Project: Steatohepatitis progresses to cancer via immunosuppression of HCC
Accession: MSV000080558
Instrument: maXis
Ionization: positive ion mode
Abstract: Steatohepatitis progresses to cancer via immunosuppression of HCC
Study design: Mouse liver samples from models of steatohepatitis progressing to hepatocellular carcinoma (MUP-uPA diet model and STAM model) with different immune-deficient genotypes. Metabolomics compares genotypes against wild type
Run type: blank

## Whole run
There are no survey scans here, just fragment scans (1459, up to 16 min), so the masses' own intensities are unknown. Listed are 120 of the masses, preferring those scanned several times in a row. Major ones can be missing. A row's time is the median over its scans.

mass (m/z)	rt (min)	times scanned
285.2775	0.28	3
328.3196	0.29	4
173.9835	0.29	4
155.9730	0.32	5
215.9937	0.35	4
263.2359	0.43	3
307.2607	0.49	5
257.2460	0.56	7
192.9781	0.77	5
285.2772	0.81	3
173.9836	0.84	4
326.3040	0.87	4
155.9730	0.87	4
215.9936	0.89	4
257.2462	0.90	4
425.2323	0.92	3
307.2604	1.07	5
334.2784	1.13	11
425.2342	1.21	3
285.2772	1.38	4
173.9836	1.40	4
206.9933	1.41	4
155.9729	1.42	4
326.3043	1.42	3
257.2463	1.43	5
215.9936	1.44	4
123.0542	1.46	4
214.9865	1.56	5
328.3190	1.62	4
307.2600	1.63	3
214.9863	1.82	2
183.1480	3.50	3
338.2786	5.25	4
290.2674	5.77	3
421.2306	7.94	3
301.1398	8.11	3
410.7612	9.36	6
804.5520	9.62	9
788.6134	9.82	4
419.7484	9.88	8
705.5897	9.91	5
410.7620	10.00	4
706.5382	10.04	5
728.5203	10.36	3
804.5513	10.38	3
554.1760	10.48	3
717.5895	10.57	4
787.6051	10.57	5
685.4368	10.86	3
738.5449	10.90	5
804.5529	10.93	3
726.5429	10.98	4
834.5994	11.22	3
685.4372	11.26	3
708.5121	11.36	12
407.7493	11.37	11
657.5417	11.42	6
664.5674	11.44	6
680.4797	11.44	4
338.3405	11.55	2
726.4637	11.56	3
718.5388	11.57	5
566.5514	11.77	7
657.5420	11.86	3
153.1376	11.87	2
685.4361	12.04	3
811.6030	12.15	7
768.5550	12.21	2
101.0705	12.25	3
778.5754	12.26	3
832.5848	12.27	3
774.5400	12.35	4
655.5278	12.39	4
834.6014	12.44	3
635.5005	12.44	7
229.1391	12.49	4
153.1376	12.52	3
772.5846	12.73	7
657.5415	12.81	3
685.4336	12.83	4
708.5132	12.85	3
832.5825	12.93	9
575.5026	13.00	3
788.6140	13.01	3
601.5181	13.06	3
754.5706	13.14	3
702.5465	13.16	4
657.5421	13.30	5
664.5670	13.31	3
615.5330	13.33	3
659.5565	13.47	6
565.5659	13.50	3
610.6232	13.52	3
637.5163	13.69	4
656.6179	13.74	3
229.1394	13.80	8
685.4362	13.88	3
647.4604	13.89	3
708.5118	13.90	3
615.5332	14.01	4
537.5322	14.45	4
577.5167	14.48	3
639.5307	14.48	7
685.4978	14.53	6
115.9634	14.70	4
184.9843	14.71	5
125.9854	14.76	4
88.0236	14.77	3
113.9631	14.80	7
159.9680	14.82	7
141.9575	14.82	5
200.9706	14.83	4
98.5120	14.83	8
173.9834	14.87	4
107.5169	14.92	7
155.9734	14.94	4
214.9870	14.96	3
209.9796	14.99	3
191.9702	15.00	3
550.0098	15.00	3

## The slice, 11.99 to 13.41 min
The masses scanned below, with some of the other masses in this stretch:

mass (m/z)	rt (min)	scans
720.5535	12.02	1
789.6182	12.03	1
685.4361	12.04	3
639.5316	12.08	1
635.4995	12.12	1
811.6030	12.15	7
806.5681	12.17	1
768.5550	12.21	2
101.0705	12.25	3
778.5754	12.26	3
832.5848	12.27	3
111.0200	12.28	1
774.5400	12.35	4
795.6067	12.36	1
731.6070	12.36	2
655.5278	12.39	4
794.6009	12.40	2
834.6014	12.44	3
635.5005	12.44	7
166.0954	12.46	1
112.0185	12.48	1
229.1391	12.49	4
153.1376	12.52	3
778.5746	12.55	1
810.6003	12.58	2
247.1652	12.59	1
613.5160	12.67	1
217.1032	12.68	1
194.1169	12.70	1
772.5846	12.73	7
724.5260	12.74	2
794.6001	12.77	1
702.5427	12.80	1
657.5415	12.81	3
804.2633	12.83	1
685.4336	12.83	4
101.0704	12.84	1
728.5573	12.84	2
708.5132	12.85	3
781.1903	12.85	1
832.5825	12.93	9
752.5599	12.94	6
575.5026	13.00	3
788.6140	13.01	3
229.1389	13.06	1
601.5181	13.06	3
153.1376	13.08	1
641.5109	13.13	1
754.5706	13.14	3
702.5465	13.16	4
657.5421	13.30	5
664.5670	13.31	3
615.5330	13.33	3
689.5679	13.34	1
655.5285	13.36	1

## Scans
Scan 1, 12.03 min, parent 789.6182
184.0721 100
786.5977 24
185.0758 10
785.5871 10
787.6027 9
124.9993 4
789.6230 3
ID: Probably PC 36:1, C44H86NO8P, as [M+H]+. What was isolated is the M+1 isotope of that ion.

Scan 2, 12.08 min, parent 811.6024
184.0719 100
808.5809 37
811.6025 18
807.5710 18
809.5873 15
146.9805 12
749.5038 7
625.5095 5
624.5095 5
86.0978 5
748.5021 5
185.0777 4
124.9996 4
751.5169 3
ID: Probably PC 38:4, C46H84NO8P, as [M+H]+. What was isolated is the M+1 isotope of that ion.

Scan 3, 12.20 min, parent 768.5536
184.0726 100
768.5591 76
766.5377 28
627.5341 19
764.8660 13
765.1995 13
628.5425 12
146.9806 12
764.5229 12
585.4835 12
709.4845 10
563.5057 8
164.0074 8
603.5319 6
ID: Ion formula probably C43H79NO8P+. Class: Glycerophospholipids.
Assigned peaks: 184.0726: C5H15NO4P+; 563.5057: C36H67O4+; 627.5341: C41H71O4+; 628.5425: C37H75NO4P+; 709.4845: C40H70O8P+ (C3H9N lost); 768.5591: C43H79NO8P+ precursor

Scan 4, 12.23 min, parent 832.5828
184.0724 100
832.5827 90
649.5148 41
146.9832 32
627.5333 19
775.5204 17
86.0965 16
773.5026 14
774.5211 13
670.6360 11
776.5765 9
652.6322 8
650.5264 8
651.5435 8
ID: Ion formula probably C46H84NNaO8P+. Class: Glycerophospholipids.
Assigned peaks: 86.0965: C5H12N+; 773.5026: C43H75NaO8P+ (C3H9N lost); 775.5204: C43H77NaO8P+ (C3H7N lost); 832.5827: C46H84NNaO8P+ precursor

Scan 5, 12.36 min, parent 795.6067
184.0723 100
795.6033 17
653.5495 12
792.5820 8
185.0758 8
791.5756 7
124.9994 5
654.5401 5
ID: Probably PC O-38:5, C46H84NO7P, as [M+H]+. What was isolated is the M+1 isotope of that ion.

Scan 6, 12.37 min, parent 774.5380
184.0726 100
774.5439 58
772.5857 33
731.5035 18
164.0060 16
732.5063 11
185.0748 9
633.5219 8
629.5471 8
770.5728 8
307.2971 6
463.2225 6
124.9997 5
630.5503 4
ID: Ion formula probably C45H77NO7P+. Class: Glycerophospholipids. A better scan would help confirm this.
Assigned peaks: 124.9997: C2H6O4P+; 184.0726: C5H15NO4P+; 307.2971: C21H39O+; 463.2225: C25H36O6P+; 731.5035: C43H72O7P+ (C2H5N lost); 774.5439: C45H77NO7P+ precursor

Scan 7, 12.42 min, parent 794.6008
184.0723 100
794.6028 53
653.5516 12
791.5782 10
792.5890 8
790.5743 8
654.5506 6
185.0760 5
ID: Ion formula probably C46H85NO7P+. Class: Glycerophospholipids.
Assigned peaks: 184.0723: C5H15NO4P+; 794.6028: C46H85NO7P+ precursor

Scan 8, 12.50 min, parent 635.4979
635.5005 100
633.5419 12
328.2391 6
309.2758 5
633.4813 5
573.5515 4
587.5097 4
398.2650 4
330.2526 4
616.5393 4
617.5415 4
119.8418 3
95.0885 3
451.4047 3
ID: Unknown.

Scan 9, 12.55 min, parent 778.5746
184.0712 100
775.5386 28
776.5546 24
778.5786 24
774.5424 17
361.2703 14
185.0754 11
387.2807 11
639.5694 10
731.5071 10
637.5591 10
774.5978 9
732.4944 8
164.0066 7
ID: Ion formula probably C45H81NO7P+. Class: Glycerophospholipids.
Assigned peaks: 184.0712: C5H15NO4P+; 361.2703: C23H37O3+; 637.5591: C43H73O3+; 639.5694: C43H75O3+; 778.5786: C45H81NO7P+ precursor

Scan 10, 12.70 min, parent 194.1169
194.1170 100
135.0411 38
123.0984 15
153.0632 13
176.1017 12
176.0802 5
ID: Ion formula probably C11H16NO2+. A better scan would help confirm this.

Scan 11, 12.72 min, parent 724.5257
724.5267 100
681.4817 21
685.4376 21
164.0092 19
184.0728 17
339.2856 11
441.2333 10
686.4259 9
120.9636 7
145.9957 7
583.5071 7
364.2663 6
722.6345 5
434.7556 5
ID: Ion formula probably C39H76NNaO7P+.
Assigned peaks: 441.2333: C21H39NaO6P+; 583.5071: C37H68NaO3+; 681.4817: C37H71NaO7P+ (C2H5N lost); 724.5267: C39H76NNaO7P+ precursor

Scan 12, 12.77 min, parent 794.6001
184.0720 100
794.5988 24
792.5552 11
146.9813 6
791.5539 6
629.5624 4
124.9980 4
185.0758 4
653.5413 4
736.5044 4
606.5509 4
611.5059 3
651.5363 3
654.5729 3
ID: Probably PC O-38:5, C46H84NO7P, as [M+H]+.
Assigned peaks: 124.9980: C2H6O4P+; 184.0720: C5H15NO4P+; 794.5988: C46H85NO7P+ precursor

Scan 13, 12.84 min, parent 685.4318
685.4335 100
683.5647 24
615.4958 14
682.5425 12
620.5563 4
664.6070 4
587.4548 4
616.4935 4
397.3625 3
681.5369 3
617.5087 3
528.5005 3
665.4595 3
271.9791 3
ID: Losses from the precursor: H3PO4 to 587.4548.

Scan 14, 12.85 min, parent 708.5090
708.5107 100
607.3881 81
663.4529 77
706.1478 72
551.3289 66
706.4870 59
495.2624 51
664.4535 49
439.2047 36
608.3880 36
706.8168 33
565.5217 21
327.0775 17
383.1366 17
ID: Losses from the precursor: C2H7N to 663.4529.

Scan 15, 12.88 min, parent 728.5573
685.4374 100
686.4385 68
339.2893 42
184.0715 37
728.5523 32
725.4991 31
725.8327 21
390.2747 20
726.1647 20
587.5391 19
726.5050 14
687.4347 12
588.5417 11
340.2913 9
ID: Ion formula probably C41H79NO7P+. Some main peaks are unassigned, so the spectrum may be mixed.

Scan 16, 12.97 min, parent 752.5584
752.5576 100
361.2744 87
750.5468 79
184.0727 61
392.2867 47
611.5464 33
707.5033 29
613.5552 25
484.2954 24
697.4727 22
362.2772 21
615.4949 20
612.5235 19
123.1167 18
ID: Ion formula probably C43H79NO7P+. Class: Glycerophospholipids.
Assigned peaks: 123.1167: C9H15+; 184.0727: C5H15NO4P+; 361.2744: C23H37O3+; 613.5552: C41H73O3+; 707.5033: C41H72O7P+ (C2H7N lost); 752.5576: C43H79NO7P+ precursor

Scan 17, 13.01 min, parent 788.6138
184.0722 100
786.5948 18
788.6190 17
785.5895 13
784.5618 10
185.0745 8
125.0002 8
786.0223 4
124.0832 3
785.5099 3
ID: [M+H]+ of PC 36:1, C44H86NO8P (rule-based lipid annotation). Sum composition; the individual chains are not resolved.
Assigned peaks: 125.0002: C2H6O4P+; 184.0722: C5H15NO4P+; 788.6190: C44H87NO8P+ precursor

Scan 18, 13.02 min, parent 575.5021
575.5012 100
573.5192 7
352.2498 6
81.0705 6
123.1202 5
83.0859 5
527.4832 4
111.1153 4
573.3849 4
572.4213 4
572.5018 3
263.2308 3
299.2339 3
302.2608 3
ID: Low-mass fragments fit 111.1153 C8H15+, 83.0859 C6H11+, 81.0705 C6H9+.

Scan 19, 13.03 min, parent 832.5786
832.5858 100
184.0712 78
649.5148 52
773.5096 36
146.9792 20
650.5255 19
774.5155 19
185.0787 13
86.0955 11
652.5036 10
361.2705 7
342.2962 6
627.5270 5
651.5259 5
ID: Appears at about the same time as scan 17, and the two masses fit one molecule, C44H86NO8P, as [M+H]+ there and [M+2Na-H]+ here. Going by this scan only: Ion formula probably C46H84NNaO8P+. Class: Glycerophospholipids.
Assigned peaks: 86.0955: C5H12N+; 342.2962: C20H40NO3+; 773.5096: C43H75NaO8P+ (C3H9N lost); 832.5858: C46H84NNaO8P+ precursor

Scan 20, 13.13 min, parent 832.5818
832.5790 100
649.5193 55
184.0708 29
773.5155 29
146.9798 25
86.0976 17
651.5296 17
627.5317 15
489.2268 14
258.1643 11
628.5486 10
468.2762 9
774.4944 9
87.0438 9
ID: Appears at about the same time as scan 17, and together they fit one molecule, C44H86NO8P, as [M+H]+ there and [M+2Na-H]+ here. Going by this scan only: Tentatively the lipid PC 38:4 (C46H84NO8P, [M+Na]+).
Assigned peaks: 86.0976: C5H12N+; 87.0438: C4H7O2+; 773.5155: C43H75NaO8P+ (C3H9N lost); 832.5790: C46H84NNaO8P+ precursor

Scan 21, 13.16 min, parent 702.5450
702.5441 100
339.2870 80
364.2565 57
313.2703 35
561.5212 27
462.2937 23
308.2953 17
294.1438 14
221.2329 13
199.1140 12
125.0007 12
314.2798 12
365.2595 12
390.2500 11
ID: Probably PE O-34:2, C39H76NO7P, as [M+H]+.
Assigned peaks: 125.0007: C2H6O4P+; 294.1438: C12H25NO5P+; 308.2953: C20H38NO+; 313.2703: C19H37O3+; 339.2870: C21H39O3+; 462.2937: C23H45NO6P+; 561.5212: C37H69O3+; 702.5441: C39H77NO7P+ precursor

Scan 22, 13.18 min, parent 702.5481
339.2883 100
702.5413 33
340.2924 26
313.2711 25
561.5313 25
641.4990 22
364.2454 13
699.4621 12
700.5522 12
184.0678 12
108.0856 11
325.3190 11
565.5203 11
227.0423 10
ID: Ion formula probably C39H77NO7P+. Class: Glycerophospholipids.
Assigned peaks: 313.2711: C19H37O3+; 339.2883: C21H39O3+; 561.5313: C34H74O3P+; 565.5203: C36H69O4+; 702.5413: C39H77NO7P+ precursor

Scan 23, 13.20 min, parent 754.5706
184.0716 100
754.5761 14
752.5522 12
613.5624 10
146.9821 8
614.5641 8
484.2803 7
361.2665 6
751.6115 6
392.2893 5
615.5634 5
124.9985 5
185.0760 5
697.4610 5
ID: Ion formula probably C43H81NO7P+.
Assigned peaks: 124.9985: C2H6O4P+; 184.0716: C5H15NO4P+; 392.2893: C20H43NO4P+; 484.2803: C25H43NO6P+; 614.5641: C37H77NO3P+; 754.5761: C43H81NO7P+ precursor

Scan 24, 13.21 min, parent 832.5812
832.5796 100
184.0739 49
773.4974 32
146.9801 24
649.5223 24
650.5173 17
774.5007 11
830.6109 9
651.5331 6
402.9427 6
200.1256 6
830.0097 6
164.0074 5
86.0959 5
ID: This mass peaks at the same time as that of scan 17, and together they fit one molecule, C44H86NO8P, as [M+H]+ there and [M+2Na-H]+ here. From this scan alone: Ion formula probably C46H84NNaO8P+. Class: Glycerophospholipids.
Assigned peaks: 86.0959: C5H12N+; 164.0074: C2H8NNaO4P+; 200.1256: C8H19NNaO3+; 832.5796: C46H84NNaO8P+ precursor

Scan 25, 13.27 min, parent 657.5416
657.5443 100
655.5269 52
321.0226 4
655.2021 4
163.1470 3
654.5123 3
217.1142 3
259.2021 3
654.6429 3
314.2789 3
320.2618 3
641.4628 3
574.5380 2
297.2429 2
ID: Ion formula probably C40H74NaO5+. A better scan would help confirm this.

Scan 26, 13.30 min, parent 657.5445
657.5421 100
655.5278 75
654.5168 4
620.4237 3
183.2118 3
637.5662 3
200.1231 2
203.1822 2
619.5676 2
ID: Ion formula probably C40H74NaO5+.

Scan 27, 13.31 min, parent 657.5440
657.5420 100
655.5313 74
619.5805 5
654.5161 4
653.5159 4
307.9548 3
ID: Ion formula probably C40H74NaO5+. A better scan would help confirm this.

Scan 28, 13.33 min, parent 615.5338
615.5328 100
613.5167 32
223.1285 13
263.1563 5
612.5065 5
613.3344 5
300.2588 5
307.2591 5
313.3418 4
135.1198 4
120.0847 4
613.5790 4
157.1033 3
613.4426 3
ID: Ion formula probably C40H71O4+. A better scan would help confirm this.

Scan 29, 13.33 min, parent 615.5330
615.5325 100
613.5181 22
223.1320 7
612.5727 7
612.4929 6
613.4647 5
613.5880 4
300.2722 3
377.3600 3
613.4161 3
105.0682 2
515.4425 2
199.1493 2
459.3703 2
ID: Ion formula probably C38H72NaO4+. A better scan would help confirm this.

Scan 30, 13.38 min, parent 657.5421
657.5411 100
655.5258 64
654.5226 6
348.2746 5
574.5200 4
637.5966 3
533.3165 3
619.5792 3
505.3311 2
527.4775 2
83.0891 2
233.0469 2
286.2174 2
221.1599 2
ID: Ion formula probably C40H74NaO5+. A better scan would help confirm this.

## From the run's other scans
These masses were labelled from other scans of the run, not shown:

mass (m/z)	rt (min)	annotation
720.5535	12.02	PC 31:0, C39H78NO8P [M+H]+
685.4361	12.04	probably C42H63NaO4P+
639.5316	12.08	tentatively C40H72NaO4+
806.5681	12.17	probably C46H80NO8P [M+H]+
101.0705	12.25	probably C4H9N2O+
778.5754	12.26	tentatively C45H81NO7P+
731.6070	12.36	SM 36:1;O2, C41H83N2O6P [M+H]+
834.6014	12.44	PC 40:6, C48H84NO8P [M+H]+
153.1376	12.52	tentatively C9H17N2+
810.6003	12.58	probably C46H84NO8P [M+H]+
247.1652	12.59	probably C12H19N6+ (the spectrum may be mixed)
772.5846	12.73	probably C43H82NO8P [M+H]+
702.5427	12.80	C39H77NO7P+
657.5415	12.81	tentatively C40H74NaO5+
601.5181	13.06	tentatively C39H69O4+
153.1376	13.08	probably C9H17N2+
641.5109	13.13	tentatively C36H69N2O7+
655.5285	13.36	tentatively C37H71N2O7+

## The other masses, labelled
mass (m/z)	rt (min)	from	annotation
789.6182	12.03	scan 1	perhaps an isotope peak of C44H87NO8P+
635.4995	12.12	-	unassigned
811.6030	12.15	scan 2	perhaps an isotope peak of C46H85NO8P+
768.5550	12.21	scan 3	tentatively C43H79NO8P+
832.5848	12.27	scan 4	tentatively C46H84NNaO8P+
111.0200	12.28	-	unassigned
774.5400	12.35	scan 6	tentatively C45H77NO7P+
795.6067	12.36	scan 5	perhaps an isotope peak of C46H85NO7P+
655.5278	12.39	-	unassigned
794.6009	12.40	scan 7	tentatively C46H85NO7P+
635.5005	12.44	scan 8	unassigned
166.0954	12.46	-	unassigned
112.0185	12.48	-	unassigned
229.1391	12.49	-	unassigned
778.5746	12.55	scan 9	tentatively C45H81NO7P+
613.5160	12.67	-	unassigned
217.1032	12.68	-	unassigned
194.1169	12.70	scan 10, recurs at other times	tentatively C11H16NO2+ (perhaps background, or a peak's tail)
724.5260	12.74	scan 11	tentatively C39H76NNaO7P+
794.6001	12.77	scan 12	likely PC O-38:5, C46H84NO7P [M+H]+
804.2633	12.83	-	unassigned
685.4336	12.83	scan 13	unassigned
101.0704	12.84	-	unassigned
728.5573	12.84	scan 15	tentatively C41H79NO7P+ (the spectrum may be mixed)
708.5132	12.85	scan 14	unassigned
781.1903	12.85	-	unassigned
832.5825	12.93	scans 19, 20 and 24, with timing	tentatively PC 38:4, C46H84NO8P [M+Na]+, though it may just be [M+2Na-H]+ of the molecule that gives 788.6140 (PC 36:1)
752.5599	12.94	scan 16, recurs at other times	tentatively C43H79NO7P+ (perhaps background, or a peak's tail)
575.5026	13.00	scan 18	unassigned
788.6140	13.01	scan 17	PC 36:1, C44H86NO8P [M+H]+
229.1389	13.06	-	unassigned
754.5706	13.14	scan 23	tentatively C43H81NO7P+
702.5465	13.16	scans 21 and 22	likely PE O-34:2, C39H76NO7P [M+H]+
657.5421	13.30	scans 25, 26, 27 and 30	tentatively C40H74NaO5+
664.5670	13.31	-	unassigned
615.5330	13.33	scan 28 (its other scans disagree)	tentatively C40H71O4+
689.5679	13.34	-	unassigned